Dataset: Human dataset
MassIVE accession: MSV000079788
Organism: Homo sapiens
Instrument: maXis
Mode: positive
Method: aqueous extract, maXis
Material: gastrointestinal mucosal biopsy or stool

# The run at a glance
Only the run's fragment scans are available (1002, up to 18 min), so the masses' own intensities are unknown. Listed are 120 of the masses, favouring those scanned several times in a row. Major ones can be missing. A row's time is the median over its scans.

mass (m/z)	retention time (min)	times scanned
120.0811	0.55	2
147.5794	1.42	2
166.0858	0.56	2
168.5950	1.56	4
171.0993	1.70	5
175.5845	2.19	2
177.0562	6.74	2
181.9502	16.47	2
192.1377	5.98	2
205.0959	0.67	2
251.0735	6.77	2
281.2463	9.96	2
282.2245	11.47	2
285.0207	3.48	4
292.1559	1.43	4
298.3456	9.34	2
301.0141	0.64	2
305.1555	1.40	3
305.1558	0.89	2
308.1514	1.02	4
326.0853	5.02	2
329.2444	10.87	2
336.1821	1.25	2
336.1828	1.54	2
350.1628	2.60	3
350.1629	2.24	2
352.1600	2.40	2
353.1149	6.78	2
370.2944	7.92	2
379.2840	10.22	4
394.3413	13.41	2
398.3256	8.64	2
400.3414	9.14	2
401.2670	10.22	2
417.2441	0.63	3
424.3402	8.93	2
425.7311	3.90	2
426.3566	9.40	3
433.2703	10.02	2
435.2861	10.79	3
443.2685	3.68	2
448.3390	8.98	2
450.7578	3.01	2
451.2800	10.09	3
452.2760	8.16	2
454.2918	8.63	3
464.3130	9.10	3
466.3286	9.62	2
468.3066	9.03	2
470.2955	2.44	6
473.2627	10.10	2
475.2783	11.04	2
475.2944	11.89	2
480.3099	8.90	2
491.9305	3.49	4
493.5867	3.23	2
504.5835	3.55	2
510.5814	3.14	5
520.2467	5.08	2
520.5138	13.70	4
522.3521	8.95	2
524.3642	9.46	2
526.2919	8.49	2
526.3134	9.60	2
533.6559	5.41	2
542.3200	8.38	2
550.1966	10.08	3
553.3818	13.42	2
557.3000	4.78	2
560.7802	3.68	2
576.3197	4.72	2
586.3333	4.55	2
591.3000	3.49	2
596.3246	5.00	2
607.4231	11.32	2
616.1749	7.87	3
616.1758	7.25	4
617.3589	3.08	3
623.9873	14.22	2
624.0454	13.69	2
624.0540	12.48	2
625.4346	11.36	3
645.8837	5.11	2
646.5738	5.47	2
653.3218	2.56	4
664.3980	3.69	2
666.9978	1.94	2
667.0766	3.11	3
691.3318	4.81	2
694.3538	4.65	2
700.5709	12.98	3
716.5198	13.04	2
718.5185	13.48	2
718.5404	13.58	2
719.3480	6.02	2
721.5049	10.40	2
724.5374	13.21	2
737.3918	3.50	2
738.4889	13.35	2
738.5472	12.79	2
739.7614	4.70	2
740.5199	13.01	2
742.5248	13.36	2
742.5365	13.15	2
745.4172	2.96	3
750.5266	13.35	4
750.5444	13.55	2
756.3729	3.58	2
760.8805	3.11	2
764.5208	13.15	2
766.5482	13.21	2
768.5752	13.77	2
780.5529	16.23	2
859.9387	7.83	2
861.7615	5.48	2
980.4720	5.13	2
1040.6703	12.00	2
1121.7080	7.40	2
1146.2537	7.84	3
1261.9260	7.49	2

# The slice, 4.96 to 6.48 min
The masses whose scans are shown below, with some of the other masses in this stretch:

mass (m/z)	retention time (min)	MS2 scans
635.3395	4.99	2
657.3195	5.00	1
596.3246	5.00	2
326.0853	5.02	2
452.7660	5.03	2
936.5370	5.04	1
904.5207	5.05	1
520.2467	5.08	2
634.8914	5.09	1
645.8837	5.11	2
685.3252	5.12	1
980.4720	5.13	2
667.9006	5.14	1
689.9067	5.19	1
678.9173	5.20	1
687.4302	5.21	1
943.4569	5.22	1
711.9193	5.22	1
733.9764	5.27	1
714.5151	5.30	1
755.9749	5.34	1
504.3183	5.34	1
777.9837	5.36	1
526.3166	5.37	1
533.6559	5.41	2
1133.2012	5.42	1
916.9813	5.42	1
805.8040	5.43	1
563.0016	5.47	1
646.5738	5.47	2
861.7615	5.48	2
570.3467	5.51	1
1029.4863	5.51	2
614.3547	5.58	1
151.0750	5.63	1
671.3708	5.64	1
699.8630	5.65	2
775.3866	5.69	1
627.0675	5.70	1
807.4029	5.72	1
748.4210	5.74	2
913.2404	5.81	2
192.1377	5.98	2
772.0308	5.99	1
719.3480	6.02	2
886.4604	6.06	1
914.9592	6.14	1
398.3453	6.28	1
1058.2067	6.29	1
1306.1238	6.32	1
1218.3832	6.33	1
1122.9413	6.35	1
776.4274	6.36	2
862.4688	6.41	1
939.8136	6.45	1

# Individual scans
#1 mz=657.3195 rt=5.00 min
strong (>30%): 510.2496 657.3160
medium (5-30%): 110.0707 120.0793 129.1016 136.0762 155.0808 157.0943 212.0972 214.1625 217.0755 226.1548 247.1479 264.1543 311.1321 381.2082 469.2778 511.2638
Ion C30H46N6NaO9+, likely [M+Na]+ of C30H46N6O9; structure open. This ion alone may not settle the call. (p = 0.91).
Peaks:
110.0707: C5H8N3+
136.0762: C8H10NO+
155.0808: C7H11N2O2+
157.0943: C5H14N2NaO2+
214.1625: C7H21N5NaO+
657.3160: C30H46N6NaO9+ precursor

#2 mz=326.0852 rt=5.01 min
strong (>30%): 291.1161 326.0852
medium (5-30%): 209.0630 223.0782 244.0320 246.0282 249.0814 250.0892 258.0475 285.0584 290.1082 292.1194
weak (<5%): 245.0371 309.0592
[M+H]+, C18H13ClFN3, Cc1ncc2n1-c1ccc(Cl)cc1C(c1ccccc1F)=NC2, Midazolam [level 2].
Peaks:
244.0320: C14H8ClFN+ (C4H6N2 lost)
249.0814: C16H10FN2+ (C2H4ClN lost)
258.0475: C15H10ClFN+ (C3H4N2 lost)
285.0584: C16H11ClFN2+ (C2H3N lost)
290.1082: C18H13FN3+ (HCl lost)
309.0592: C18H11ClFN2+ (NH3 lost)
326.0852: C18H14ClFN3+ precursor

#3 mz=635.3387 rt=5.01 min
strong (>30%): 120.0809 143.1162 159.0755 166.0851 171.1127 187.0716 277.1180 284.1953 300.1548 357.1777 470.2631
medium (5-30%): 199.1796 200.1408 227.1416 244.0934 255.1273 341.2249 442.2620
Comes out with scan 1, and together they fit one molecule, C30H46N6O9, as [M+Na]+ there and [M+H]+ here. The ion is then C30H47N6O9+.
Peaks:
159.0755: C6H11N2O3+
166.0851: C9H12NO2+
171.1127: C8H15N2O2+
199.1796: C11H23N2O+
227.1416: C16H19O+
244.0934: C9H14N3O5+
255.1273: C7H19N4O6+
284.1953: C14H26N3O3+
300.1548: C13H22N3O5+

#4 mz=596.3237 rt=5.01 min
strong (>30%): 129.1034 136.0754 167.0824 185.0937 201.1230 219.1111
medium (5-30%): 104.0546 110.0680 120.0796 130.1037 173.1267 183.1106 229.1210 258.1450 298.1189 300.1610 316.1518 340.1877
Unknown.

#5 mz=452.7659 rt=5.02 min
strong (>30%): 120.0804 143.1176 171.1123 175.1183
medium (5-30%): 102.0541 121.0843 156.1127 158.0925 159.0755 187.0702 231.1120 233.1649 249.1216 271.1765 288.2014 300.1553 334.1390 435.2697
Small ions: 102.0541 C4H8NO2+.

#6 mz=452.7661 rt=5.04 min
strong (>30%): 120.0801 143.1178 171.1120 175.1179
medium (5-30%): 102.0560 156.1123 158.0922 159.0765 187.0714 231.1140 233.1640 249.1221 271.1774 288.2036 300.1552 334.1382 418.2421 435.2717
Small ions: 102.0560 C4H8NO2+.

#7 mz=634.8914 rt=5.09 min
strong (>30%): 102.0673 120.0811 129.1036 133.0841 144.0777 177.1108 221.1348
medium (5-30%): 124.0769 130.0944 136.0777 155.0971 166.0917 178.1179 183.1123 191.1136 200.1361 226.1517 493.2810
Small ions: 124.0769 C7H10NO+.

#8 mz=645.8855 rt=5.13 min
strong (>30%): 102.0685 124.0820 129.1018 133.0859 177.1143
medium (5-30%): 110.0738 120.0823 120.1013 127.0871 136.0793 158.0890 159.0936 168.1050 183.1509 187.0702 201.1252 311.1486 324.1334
Small ions: 120.1013 C5H14NO2+.

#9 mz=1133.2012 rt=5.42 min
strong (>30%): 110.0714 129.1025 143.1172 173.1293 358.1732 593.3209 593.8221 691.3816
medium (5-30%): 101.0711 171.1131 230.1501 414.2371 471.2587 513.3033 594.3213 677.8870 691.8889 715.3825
Small ions: 101.0711 C4H9N2O+.

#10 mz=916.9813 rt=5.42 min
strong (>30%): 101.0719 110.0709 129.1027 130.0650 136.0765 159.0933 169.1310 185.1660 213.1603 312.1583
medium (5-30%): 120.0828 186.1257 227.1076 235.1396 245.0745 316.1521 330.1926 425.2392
Small ions: 130.0650 C9H8N+, 101.0719 C4H9N2O+. Often a marker: 130.0650 (indole methylene); isomers are possible.

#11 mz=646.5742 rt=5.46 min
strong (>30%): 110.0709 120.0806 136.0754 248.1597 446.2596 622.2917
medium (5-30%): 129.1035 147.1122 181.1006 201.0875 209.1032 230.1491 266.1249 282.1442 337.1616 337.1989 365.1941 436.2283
Unassigned.

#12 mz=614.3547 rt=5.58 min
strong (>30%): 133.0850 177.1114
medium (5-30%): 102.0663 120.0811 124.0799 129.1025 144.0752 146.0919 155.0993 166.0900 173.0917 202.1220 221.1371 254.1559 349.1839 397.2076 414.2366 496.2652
Unassigned.

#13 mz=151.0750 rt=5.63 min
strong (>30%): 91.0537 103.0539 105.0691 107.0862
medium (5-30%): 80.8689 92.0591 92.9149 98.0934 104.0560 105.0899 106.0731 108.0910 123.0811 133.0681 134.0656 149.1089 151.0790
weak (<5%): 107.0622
Ion C9H11O2+, likely [M+H]+ of C9H10O2; structure open. (p = 0.98). Likely class: Benzene and substituted derivatives.
Peaks:
91.0537: C7H7+ (C2H4O2 lost)
103.0539: C8H7+ (CH4O2 lost)
105.0691: C8H9+ (CH2O2 lost)
107.0862: C8H11+ (CO2 lost)
123.0811: C8H11O+ (CO lost)
Chance of each structure for C9H10O2 [M+H]+:
3,5-dimethylbenzoic acid, Cc1cc(C)cc(C(=O)O)c1, p=0.12
3,4-Dimethylbenzoic acid, Cc1ccc(C(=O)O)cc1C, p=0.05
2,4-dimethylbenzoic acid, Cc1ccc(C(=O)O)c(C)c1, p=0.04
none of these, p=0.79

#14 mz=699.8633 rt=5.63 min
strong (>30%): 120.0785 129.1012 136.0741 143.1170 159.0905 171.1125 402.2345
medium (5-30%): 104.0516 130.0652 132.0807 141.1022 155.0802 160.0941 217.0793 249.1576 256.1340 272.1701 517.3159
Small ions: 132.0807 C9H10N+, 130.0652 C9H8N+. Often a marker: 130.0652 (indole methylene); isomers are possible.

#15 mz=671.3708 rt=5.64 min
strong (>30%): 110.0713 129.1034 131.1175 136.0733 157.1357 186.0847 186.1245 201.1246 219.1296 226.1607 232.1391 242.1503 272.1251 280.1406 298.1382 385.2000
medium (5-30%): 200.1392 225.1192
Not annotated.

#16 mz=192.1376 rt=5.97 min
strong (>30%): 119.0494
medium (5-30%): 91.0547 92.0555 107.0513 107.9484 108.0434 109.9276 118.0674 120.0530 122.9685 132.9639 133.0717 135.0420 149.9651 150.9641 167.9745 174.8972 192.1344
Ion formula C12H18NO+; adduct and structure open. A better scan would help confirm this. (p = 0.98).
Peaks:
91.0547: C7H7+
108.0434: C6H6NO+ (C6H12 lost)
119.0494: C8H7O+ (C4H11N lost)

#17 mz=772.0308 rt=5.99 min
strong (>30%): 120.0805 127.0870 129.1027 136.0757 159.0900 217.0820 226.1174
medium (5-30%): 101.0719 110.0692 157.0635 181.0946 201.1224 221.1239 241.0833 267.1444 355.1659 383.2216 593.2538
Small ions: 101.0719 C4H9N2O+.

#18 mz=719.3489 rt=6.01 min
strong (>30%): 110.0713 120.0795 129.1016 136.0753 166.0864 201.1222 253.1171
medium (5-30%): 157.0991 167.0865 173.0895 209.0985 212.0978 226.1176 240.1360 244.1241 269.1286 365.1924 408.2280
No annotation.

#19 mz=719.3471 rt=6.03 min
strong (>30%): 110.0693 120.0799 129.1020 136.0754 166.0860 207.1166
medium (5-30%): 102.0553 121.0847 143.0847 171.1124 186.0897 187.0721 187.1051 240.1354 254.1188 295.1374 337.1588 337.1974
Small ions: 102.0553 C4H8NO2+.

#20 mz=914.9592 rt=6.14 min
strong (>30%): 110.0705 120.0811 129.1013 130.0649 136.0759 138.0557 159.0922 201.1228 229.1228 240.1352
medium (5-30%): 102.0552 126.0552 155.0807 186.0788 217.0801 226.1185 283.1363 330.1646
Small ions: 102.0552 C4H8NO2+.

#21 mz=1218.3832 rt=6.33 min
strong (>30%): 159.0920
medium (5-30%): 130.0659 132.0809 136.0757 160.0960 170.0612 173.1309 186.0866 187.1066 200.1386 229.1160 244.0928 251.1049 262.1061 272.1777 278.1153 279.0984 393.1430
Small ions: 132.0809 C9H10N+.

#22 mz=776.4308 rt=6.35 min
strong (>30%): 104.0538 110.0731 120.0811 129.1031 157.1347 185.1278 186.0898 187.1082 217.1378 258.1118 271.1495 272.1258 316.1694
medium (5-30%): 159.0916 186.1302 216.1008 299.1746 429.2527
Small ions: 157.1347 C8H17N2O+.

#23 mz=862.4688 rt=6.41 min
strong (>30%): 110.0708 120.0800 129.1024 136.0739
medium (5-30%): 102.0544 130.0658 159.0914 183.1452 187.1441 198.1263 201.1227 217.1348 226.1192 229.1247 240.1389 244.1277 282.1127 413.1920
Small ions: 102.0544 C4H8NO2+.

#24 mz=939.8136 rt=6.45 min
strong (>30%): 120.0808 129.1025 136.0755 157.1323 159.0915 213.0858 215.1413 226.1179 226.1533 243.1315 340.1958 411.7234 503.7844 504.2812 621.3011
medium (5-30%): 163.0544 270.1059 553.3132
No confident match or formula.

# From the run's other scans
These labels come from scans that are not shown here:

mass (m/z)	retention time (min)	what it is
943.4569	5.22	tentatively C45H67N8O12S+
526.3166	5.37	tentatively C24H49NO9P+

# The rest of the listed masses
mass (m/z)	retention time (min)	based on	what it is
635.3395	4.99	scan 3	probably C30H46N6O9 [M+H]+
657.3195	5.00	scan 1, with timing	probably [M+Na]+ of the molecule that gives 635.3395 (C30H46N6O9)
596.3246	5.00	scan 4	unknown
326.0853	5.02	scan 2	putatively Midazolam, C18H13ClFN3 [M+H]+
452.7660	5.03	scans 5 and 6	unknown
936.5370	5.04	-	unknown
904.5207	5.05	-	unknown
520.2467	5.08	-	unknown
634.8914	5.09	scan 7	unknown
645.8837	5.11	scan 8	unknown
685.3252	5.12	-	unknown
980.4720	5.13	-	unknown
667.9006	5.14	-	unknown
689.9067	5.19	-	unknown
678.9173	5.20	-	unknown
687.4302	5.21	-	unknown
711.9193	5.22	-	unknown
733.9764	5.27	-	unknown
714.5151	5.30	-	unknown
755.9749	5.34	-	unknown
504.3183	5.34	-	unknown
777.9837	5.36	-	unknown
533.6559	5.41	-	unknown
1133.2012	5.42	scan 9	unknown
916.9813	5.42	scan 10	unknown
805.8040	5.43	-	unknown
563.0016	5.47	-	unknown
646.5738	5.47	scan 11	unknown
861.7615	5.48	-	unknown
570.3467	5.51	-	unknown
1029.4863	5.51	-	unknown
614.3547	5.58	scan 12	unknown
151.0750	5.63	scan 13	probably C9H10O2 [M+H]+
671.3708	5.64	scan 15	unknown
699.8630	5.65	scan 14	unknown
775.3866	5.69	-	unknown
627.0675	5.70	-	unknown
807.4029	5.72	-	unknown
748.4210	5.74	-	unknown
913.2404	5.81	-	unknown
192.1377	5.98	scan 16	probably C12H18NO+
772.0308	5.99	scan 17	unknown
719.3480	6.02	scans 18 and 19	unknown
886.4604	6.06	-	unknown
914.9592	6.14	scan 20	unknown
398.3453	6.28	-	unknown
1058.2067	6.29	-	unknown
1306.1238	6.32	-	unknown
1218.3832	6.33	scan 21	unknown
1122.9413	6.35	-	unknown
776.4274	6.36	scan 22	unknown
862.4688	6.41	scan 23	unknown
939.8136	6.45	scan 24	unknown

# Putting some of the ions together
- At 4.99 min, 2 masses probably come from one molecule, C30H46N6O9: 635.3395 [M+H]+ and 657.3195 [M+Na]+.